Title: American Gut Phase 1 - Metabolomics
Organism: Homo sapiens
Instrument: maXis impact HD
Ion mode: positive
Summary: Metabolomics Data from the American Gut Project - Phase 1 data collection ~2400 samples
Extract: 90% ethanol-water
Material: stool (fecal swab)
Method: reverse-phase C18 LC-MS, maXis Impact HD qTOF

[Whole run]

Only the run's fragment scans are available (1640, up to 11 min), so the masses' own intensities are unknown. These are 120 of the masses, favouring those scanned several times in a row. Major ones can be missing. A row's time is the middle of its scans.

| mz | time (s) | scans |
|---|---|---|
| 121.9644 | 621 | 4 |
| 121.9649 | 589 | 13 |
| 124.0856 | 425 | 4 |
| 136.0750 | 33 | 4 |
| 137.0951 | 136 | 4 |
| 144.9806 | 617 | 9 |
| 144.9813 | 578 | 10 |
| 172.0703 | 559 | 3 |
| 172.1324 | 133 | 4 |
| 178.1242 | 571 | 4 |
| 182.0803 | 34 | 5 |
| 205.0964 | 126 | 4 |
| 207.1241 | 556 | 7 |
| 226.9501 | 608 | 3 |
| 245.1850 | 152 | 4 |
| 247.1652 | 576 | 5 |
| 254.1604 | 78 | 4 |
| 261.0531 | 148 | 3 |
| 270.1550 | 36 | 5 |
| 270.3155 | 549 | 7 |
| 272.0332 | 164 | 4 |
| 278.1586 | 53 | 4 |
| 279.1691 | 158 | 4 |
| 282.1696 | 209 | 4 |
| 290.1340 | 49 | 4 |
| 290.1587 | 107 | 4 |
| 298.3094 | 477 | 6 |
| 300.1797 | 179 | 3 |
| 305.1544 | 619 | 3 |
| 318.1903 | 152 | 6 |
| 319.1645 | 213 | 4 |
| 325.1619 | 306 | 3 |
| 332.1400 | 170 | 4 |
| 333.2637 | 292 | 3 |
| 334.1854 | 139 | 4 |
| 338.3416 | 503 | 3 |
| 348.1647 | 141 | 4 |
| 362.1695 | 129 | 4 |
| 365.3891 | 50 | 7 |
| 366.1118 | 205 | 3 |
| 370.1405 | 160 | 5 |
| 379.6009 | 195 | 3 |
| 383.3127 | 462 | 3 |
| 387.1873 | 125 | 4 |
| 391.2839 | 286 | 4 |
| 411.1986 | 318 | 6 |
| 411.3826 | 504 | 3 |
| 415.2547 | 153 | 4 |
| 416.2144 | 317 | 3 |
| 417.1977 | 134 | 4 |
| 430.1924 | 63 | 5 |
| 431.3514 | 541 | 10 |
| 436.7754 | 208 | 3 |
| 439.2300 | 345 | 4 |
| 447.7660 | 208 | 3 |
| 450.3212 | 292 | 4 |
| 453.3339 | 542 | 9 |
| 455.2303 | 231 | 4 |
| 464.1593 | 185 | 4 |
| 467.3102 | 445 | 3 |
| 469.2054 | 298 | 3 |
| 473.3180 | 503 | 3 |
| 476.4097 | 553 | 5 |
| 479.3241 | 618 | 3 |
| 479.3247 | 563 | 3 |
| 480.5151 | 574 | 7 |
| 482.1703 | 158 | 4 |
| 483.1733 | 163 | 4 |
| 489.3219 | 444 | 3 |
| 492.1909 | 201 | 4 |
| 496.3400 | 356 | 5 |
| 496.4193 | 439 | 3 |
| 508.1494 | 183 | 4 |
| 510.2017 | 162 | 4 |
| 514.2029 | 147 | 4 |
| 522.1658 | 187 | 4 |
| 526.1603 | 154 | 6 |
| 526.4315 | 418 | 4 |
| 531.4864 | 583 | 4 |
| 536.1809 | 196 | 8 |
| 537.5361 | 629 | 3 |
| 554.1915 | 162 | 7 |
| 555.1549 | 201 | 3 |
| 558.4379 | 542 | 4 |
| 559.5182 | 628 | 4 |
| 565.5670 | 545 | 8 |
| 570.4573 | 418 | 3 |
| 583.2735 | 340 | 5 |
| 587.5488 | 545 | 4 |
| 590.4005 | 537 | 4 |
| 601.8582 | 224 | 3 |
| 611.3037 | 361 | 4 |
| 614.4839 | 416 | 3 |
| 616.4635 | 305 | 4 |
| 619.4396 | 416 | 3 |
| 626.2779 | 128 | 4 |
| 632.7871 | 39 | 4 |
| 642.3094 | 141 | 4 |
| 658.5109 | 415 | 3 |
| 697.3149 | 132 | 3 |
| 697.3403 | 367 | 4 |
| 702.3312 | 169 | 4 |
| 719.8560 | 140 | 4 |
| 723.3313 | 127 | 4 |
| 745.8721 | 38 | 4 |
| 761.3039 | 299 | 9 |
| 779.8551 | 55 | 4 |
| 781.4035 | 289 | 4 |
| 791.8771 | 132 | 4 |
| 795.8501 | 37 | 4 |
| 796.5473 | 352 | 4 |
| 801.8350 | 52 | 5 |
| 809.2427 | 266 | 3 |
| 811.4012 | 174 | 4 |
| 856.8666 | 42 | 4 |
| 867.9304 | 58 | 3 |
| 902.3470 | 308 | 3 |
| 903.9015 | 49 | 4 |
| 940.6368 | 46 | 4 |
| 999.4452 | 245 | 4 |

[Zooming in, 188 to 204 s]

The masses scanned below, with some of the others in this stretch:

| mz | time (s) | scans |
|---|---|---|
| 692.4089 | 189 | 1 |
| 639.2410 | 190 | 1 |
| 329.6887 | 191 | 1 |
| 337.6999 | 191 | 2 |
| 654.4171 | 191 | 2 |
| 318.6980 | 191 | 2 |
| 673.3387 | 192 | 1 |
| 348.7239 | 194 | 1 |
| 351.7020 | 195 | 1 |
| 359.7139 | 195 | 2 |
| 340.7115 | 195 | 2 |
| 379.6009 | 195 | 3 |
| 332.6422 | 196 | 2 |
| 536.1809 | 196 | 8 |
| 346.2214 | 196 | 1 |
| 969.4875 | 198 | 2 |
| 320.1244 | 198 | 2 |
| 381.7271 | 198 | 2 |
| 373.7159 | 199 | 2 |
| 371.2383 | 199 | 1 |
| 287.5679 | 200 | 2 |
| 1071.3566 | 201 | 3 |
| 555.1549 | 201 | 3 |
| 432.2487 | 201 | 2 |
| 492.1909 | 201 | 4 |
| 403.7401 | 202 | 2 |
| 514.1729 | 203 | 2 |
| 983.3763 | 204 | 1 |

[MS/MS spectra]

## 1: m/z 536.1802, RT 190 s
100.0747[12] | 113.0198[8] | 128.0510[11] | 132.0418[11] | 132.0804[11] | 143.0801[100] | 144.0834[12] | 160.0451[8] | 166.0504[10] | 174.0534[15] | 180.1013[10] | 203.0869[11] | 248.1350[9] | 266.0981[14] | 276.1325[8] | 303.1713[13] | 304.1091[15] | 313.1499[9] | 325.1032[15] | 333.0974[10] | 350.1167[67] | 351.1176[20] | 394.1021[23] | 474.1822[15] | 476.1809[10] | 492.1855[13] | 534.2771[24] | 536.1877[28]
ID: Tentatively CCN1CCN(C(=O)NC(C(=O)NC(C(=O)O)C2NC(C(=O)O)C(C)(C)S2)c2ccccc2)C(=O)C1=O or a related isomer (C23H29N5O8S, [M+H]+). Class: Carboxylic acids and derivatives.
Assigned peaks: 100.0747: C5H10NO+; 132.0804: C9H10N+; 166.0504: C8H8NO3+; 174.0534: C8H6N4O+•; 180.1013: C10H14NO2+; 248.1350: C8H18N5O4+; 276.1325: C14H18N3O3+; 313.1499: C13H21N4O5+; 325.1032: C14H17N2O7+; 333.0974: C17H17O7+; 350.1167: C16H20N3O4S+; 474.1822: C22H28N5O5S+ (CH2O3 lost)

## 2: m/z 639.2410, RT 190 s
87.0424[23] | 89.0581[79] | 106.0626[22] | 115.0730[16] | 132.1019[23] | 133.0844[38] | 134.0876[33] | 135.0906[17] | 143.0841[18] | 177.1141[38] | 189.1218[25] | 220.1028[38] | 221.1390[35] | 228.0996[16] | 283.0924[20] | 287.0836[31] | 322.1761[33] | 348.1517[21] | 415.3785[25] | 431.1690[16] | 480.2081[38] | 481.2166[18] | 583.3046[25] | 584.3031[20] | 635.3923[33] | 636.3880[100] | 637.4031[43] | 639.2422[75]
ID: Fragments with one fitting formula: 135.0906 C8H11N2+, 132.1019 C6H14NO2+. Formula: undetermined. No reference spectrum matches.

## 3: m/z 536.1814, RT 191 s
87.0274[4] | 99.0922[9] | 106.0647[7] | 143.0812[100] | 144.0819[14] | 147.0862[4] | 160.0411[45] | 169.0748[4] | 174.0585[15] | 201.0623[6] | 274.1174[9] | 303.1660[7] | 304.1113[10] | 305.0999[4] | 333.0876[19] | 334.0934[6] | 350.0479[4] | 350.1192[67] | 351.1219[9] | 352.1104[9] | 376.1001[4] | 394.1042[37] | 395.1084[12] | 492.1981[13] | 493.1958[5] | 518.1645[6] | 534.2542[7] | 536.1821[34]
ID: Likely CCN1CCN(C(=O)NC(C(=O)NC(C(=O)O)C2NC(C(=O)O)C(C)(C)S2)c2ccccc2)C(=O)C1=O or a close isomer (C23H29N5O8S, [M+H]+).
Assigned peaks: 99.0922: C5H11N2+; 106.0647: C7H8N+; 143.0812: C6H11N2O2+; 174.0585: C7H12NO2S+; 201.0623: C6H9N4O4+; 303.1660: C12H23N4O5+; 304.1113: C15H18N3O2S+; 350.1192: C21H20NO2S+; 352.1104: C19H18N3O2S+; 536.1821: C23H30N5O8S+ precursor

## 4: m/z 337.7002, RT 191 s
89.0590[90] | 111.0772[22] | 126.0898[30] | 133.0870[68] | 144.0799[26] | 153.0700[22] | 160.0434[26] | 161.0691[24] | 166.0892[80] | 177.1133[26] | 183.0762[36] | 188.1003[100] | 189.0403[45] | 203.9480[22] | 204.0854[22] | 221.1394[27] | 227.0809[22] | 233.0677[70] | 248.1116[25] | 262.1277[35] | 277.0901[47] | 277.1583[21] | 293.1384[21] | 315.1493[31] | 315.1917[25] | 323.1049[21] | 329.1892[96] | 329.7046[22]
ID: Fragments with one fitting formula: 89.0590 C4H9O2+. Often a marker: 89.0590 (polyethylene glycol unit); isomers are possible. Formula: undetermined. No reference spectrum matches.

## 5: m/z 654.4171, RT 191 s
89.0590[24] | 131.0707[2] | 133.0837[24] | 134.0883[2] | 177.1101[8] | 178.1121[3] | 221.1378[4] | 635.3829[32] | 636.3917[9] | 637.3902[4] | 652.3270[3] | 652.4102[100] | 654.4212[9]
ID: [M+NH4]+ of C28H58O15; best candidate, uncertain: HO-PEG14-OH, OCCOCCOCCOCCOCCOCCOCCOCCOCCOCCOCCOCCOCCOCCO. What was isolated is the M+2 isotope of that ion.

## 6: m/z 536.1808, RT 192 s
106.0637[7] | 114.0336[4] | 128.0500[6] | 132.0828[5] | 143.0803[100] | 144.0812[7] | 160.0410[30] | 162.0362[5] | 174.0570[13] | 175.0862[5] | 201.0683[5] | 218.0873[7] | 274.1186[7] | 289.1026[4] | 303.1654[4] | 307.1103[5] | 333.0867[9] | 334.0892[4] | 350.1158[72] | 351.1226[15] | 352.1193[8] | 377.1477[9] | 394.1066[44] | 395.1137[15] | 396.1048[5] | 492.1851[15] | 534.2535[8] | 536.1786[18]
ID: Likely CCN1CCN(C(=O)NC(C(=O)NC(C(=O)O)C2NC(C(=O)O)C(C)(C)S2)c2ccccc2)C(=O)C1=O or a close isomer (C23H29N5O8S, [M+H]+).
Assigned peaks: 128.0500: C9H6N+; 143.0803: C6H11N2O2+; 162.0362: C9H8NS+; 175.0862: C10H11N2O+; 218.0873: C6H12N5O4+; 303.1654: C12H23N4O5+; 307.1103: C15H19N2O3S+; 333.0867: C11H17N4O6S+; 350.1158: C16H20N3O4S+; 394.1066: C17H20N3O6S+; 396.1048: C21H18NO7+; 536.1786: C23H30N5O8S+ precursor

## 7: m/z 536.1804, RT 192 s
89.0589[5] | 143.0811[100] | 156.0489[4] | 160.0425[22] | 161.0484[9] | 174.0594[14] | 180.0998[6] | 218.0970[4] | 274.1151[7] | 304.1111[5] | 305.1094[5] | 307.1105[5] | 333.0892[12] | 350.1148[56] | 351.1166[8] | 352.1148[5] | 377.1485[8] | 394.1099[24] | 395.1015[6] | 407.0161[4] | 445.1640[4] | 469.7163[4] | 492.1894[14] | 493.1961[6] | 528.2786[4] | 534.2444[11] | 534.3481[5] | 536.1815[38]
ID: Likely CCN1CCN(C(=O)NC(C(=O)NC(C(=O)O)C2NC(C(=O)O)C(C)(C)S2)c2ccccc2)C(=O)C1=O or a close isomer (C23H29N5O8S, [M+H]+).
Assigned peaks: 89.0589: C4H9O2+; 143.0811: C6H11N2O2+; 160.0425: C6H10NO2S+; 274.1151: C9H16N5O5+; 304.1111: C15H18N3O2S+; 307.1105: C15H19N2O3S+; 333.0892: C16H17N2O4S+; 395.1015: C16H19N4O6S+; 492.1894: C22H30N5O6S+ (CO2 lost); 536.1815: C23H30N5O8S+ precursor

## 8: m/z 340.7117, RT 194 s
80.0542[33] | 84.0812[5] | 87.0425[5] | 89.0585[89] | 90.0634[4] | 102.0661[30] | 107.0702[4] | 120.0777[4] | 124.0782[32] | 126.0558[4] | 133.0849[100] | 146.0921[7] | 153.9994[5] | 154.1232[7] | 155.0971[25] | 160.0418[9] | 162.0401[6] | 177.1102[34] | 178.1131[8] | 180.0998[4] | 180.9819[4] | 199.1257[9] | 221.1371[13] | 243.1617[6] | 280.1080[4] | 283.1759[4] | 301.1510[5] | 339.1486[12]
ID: Fragments with one fitting formula: 89.0585 C4H9O2+, 84.0812 C5H10N+. Often a marker: 89.0585 (polyethylene glycol unit); isomers are possible. Formula: undetermined. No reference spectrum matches.

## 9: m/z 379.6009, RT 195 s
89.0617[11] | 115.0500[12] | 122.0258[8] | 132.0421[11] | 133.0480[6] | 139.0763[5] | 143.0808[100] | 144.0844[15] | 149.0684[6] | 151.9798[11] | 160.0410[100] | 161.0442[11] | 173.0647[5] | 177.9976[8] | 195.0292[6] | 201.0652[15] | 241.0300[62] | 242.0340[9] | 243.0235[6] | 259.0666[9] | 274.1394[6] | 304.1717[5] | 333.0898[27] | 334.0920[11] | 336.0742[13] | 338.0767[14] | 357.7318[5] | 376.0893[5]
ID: Fragments with one fitting formula: 143.0808 C6H11N2O2+, 115.0500 C4H7N2O2+. Formula: undetermined. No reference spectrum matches.

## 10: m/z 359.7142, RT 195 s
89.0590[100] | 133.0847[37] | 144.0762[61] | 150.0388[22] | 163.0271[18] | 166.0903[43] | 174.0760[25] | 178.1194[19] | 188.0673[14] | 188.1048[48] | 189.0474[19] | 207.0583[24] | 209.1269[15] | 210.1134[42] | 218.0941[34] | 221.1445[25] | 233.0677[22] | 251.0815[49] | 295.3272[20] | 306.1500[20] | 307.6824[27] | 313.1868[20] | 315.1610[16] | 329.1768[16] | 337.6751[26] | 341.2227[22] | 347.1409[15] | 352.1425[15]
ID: Fragments with one fitting formula: 144.0762 C5H10N3O2+, 89.0590 C4H9O2+. Often a marker: 89.0590 (polyethylene glycol unit); isomers are possible. Formula: undetermined. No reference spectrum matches.

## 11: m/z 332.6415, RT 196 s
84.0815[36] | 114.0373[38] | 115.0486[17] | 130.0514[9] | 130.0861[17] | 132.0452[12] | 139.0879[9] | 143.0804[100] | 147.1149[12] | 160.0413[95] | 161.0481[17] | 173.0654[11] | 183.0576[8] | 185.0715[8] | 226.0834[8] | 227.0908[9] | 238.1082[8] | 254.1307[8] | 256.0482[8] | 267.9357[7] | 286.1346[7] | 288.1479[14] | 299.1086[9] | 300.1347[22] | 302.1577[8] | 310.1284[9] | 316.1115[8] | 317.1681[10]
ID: Fragments with one fitting formula: 84.0815 C5H10N+. Often a marker: 84.0815 (lysine or pipecolate immonium); isomers are possible. Formula: undetermined. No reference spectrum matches.

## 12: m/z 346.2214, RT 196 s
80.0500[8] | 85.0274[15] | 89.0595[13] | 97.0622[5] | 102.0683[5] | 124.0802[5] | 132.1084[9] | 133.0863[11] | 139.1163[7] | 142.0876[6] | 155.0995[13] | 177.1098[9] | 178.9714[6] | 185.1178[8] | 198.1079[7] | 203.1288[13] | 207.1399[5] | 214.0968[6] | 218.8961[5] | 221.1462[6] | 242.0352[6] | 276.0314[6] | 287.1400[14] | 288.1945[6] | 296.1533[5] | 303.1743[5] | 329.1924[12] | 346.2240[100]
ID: Ion formula probably C17H32NO6+. The call may need more than this one scan.

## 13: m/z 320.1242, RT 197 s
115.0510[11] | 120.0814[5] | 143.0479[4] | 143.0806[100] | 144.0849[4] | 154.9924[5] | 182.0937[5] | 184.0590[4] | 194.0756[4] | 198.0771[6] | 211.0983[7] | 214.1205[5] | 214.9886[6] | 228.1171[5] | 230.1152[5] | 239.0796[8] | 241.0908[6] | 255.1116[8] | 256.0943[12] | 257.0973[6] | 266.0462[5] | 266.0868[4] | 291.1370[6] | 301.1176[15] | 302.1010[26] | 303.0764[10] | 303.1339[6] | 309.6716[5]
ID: Ion formula probably C15H18N3O5+.
Assigned peaks: 120.0814: C8H10N+; 143.0479: C10H7O+; 143.0806: C6H11N2O2+; 184.0590: C8H10NO4+; 194.0756: C5H12N3O5+; 239.0796: C14H11N2O2+
Candidates for C15H17N3O5 [M+H]+, with the chance of each: CCN1CCN(C(=O)NC(C(=O)O)c2ccccc2)C(=O)C1=O: 39%; other: 61%

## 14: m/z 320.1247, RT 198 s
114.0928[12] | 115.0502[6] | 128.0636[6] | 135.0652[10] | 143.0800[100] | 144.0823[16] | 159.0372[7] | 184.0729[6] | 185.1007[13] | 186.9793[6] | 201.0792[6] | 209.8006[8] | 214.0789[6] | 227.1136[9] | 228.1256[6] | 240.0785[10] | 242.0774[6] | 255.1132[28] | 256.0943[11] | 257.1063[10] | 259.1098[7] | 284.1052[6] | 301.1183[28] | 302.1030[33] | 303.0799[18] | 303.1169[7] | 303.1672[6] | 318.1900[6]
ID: Ion formula probably C15H18N3O5+.

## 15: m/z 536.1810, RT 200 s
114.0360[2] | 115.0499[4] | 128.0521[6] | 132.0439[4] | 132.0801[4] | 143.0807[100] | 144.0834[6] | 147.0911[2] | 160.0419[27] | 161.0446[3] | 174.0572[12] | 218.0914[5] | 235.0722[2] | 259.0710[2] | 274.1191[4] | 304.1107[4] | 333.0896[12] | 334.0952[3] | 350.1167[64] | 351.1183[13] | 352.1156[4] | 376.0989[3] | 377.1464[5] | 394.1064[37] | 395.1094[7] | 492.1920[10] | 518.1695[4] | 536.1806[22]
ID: Likely CCN1CCN(C(=O)NC(C(=O)NC(C(=O)O)C2NC(C(=O)O)C(C)(C)S2)c2ccccc2)C(=O)C1=O or a close isomer (C23H29N5O8S, [M+H]+). Class: Carboxylic acids and derivatives.
Assigned peaks: 115.0499: C4H7N2O2+; 128.0521: C6H10NS+; 132.0439: C8H6NO+; 143.0807: C6H11N2O2+; 160.0419: C6H10NO2S+; 174.0572: C7H12NO2S+; 218.0914: C11H12N3O2+; 304.1107: C15H18N3O2S+; 333.0896: C16H17N2O4S+; 350.1167: C16H20N3O4S+; 394.1064: C17H20N3O6S+; 492.1920: C22H30N5O6S+ (CO2 lost); 536.1806: C23H30N5O8S+ precursor

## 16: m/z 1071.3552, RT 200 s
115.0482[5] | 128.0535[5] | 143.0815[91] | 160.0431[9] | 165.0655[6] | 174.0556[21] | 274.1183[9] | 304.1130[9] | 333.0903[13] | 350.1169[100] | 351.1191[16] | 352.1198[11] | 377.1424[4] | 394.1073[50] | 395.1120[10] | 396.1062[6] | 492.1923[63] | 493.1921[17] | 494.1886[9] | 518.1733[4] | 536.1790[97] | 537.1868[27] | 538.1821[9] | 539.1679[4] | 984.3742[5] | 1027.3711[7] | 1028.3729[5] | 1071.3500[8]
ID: Elutes with scan 3, and the two masses fit one molecule, C23H29N5O8S, as [M+H]+ there and [2M+H]+ here. That would make the ion C46H59N10O16S2+.
Assigned peaks: 128.0535: C6H10NS+; 143.0815: C6H11N2O2+; 160.0431: C6H10NO2S+; 984.3742: C44H58N9O15S+ (C2HNOS lost); 1071.3500: C46H59N10O16S2+ precursor

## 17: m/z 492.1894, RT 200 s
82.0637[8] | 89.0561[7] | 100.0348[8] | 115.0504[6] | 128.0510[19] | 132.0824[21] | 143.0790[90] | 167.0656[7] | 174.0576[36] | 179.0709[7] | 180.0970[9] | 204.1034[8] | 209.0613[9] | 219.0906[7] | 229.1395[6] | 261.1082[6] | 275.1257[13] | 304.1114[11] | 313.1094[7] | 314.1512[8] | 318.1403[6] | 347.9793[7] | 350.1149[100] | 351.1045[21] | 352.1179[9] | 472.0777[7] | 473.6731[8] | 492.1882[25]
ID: C22H30N5O6S+; most likely C22H29N5O6S as [M+H]+. No structure assigned.
Assigned peaks: 115.0504: C4H7N2O2+; 167.0656: C4H11N2O5+; 174.0576: C7H12NO2S+; 179.0709: C10H11O3+; 180.0970: C5H14N3O4+; 261.1082: C10H17N2O6+; 304.1114: C15H18N3O2S+; 318.1403: C11H20N5O6+; 492.1882: C22H30N5O6S+ precursor
Candidates for C22H29N5O6S [M+H]+, with the chance of each: CCN1CCN(C(=O)NC(C(=O)NCC2NC(C(=O)O)C(C)(C)S2)c2ccccc2)C(=O)C1=O: 39%; CCN1CCN(C(=O)NC(C(=O)NC(C(=O)O)C2NCC(C)(C)S2)c2ccccc2)C(=O)C1=O (in silico): 5%; other: 56%

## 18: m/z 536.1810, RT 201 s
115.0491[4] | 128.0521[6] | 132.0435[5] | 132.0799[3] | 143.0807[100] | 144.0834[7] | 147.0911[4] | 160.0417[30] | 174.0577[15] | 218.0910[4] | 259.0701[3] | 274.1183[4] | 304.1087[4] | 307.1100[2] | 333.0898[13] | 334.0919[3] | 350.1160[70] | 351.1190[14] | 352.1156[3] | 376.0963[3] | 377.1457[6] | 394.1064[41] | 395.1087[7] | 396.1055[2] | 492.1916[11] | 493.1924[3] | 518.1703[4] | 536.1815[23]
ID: Likely CCN1CCN(C(=O)NC(C(=O)NC(C(=O)O)C2NC(C(=O)O)C(C)(C)S2)c2ccccc2)C(=O)C1=O or a close isomer (C23H29N5O8S, [M+H]+). Class: Carboxylic acids and derivatives.
Assigned peaks: 128.0521: C6H10NS+; 132.0435: C8H6NO+; 143.0807: C6H11N2O2+; 160.0417: C6H10NO2S+; 174.0577: C7H12NO2S+; 333.0898: C16H17N2O4S+; 350.1160: C16H20N3O4S+; 377.1457: C17H21N4O6+; 394.1064: C17H20N3O6S+; 492.1916: C22H30N5O6S+ (CO2 lost); 536.1815: C23H30N5O8S+ precursor

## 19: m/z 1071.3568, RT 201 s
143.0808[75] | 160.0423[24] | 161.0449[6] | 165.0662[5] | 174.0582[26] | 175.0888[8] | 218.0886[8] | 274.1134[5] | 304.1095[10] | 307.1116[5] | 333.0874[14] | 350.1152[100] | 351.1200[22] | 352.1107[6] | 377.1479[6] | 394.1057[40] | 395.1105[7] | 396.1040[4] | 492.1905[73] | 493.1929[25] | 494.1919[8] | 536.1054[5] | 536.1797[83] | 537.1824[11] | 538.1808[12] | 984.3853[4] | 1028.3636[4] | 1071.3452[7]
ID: Comes out with scan 3, and the two masses fit one molecule, C23H29N5O8S, as [M+H]+ there and [2M+H]+ here. That would make the ion C46H59N10O16S2+.
Assigned peaks: 143.0808: C6H11N2O2+; 160.0423: C6H10NO2S+; 174.0582: C7H12NO2S+; 175.0888: C7H15N2OS+; 1071.3452: C46H59N10O16S2+ precursor

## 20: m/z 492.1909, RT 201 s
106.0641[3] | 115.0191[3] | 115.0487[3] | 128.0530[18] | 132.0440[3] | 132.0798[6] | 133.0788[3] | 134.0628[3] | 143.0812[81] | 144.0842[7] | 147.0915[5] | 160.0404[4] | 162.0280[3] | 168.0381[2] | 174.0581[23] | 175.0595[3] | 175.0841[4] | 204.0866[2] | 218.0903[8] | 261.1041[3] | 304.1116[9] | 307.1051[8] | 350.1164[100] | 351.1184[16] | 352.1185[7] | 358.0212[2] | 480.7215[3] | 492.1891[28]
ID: [M+H]+ of C22H29N5O6S, probably CCN1CCN(C(=O)NC(C(=O)NCC2NC(C(=O)O)C(C)(C)S2)c2ccccc2)C(=O)C1=O.
Assigned peaks: 128.0530: C6H10NS+; 132.0798: C9H10N+; 143.0812: C6H11N2O2+; 147.0915: C9H11N2+; 174.0581: C7H12NO2S+; 304.1116: C15H18N3O2S+; 307.1051: C10H19N4O5S+; 350.1164: C16H20N3O4S+; 492.1891: C22H30N5O6S+ precursor
Candidates for C22H29N5O6S [M+H]+, with the chance of each: CCN1CCN(C(=O)NC(C(=O)NCC2NC(C(=O)O)C(C)(C)S2)c2ccccc2)C(=O)C1=O: 76%; other: 24%

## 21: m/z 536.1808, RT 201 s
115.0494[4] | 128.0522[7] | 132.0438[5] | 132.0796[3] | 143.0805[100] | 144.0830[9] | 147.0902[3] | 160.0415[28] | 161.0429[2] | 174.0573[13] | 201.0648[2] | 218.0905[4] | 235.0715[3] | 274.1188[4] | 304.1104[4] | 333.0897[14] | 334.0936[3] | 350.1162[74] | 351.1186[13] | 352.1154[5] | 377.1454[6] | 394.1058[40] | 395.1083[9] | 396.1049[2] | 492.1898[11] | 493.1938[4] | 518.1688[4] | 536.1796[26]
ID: Likely CCN1CCN(C(=O)NC(C(=O)NC(C(=O)O)C2NC(C(=O)O)C(C)(C)S2)c2ccccc2)C(=O)C1=O or a close isomer (C23H29N5O8S, [M+H]+). Class: Carboxylic acids and derivatives.
Assigned peaks: 115.0494: C4H7N2O2+; 128.0522: C6H10NS+; 132.0438: C8H6NO+; 143.0805: C6H11N2O2+; 160.0415: C6H10NO2S+; 174.0573: C7H12NO2S+; 333.0897: C16H17N2O4S+; 350.1162: C16H20N3O4S+; 377.1454: C17H21N4O6+; 394.1058: C17H20N3O6S+; 492.1898: C22H30N5O6S+ (CO2 lost); 536.1796: C23H30N5O8S+ precursor

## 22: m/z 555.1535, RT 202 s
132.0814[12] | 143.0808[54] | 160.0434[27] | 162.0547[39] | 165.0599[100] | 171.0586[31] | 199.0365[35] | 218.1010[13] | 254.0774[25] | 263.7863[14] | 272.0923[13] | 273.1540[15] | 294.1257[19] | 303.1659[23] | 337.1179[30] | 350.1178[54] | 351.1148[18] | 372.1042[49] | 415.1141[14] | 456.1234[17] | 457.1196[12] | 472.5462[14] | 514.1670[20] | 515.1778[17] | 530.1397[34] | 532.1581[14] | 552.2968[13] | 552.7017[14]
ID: Fragments with one fitting formula: 143.0808 C6H11N2O2+, 132.0814 C9H10N+. Formula: undetermined. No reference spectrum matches.

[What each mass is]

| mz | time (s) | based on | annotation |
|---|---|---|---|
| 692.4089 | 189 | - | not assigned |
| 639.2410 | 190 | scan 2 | not assigned |
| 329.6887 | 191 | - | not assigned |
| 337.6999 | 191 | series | probably an ethoxylated polymer, in a series with steps of C2H4O |
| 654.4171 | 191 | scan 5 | perhaps an isotope peak of C28H62NO15+ |
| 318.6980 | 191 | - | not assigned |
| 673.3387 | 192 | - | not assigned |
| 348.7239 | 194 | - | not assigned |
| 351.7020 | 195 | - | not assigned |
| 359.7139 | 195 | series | probably an ethoxylated polymer, in a series with steps of C2H4O |
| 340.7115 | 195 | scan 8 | not assigned |
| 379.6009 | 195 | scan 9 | not assigned |
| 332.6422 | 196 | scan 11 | not assigned |
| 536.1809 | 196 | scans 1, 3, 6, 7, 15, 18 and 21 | likely CCN1CCN(C(=O)NC(C(=O)NC(C(=O)O)C2NC(C(=O)O)C(C)(C)S2)c2ccccc2)C(=O)C1=O or an isomer, C23H29N5O8S [M+H]+ |
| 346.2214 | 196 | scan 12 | tentatively C17H32NO6+ |
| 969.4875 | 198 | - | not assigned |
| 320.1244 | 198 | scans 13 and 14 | tentatively C15H18N3O5+ |
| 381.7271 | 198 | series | probably an ethoxylated polymer, in a series with steps of C2H4O |
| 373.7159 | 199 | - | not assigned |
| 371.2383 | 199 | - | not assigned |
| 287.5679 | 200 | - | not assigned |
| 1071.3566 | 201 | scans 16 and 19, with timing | probably [2M+H]+ of the molecule that gives 536.1809 (C23H29N5O8S) |
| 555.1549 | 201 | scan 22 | not assigned |
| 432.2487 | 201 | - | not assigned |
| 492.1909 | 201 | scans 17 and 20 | likely CCN1CCN(C(=O)NC(C(=O)NCC2NC(C(=O)O)C(C)(C)S2)c2ccccc2)C(=O)C1=O, C22H29N5O6S [M+H]+ |
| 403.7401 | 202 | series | probably an ethoxylated polymer, in a series with steps of C2H4O |
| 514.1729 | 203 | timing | probably [M+Na]+ of the molecule that gives 492.1909 (C22H29N5O6S) |
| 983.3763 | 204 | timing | probably [2M+H]+ of the molecule that gives 492.1909 (C22H29N5O6S) |

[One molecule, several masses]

- At 196 s, 2 masses probably come from one molecule, likely CCN1CCN(C(=O)NC(C(=O)NC(C(=O)O)C2NC(C(=O)O)C(C)(C)S2)c2ccccc2)C(=O)C1=O or an isomer (C23H29N5O8S): 536.1809 [M+H]+ and 1071.3566 [2M+H]+.
- At 201 s, 3 masses probably come from one molecule, likely CCN1CCN(C(=O)NC(C(=O)NCC2NC(C(=O)O)C(C)(C)S2)c2ccccc2)C(=O)C1=O (C22H29N5O6S): 492.1909 [M+H]+, 514.1729 [M+Na]+ and 983.3763 [2M+H]+.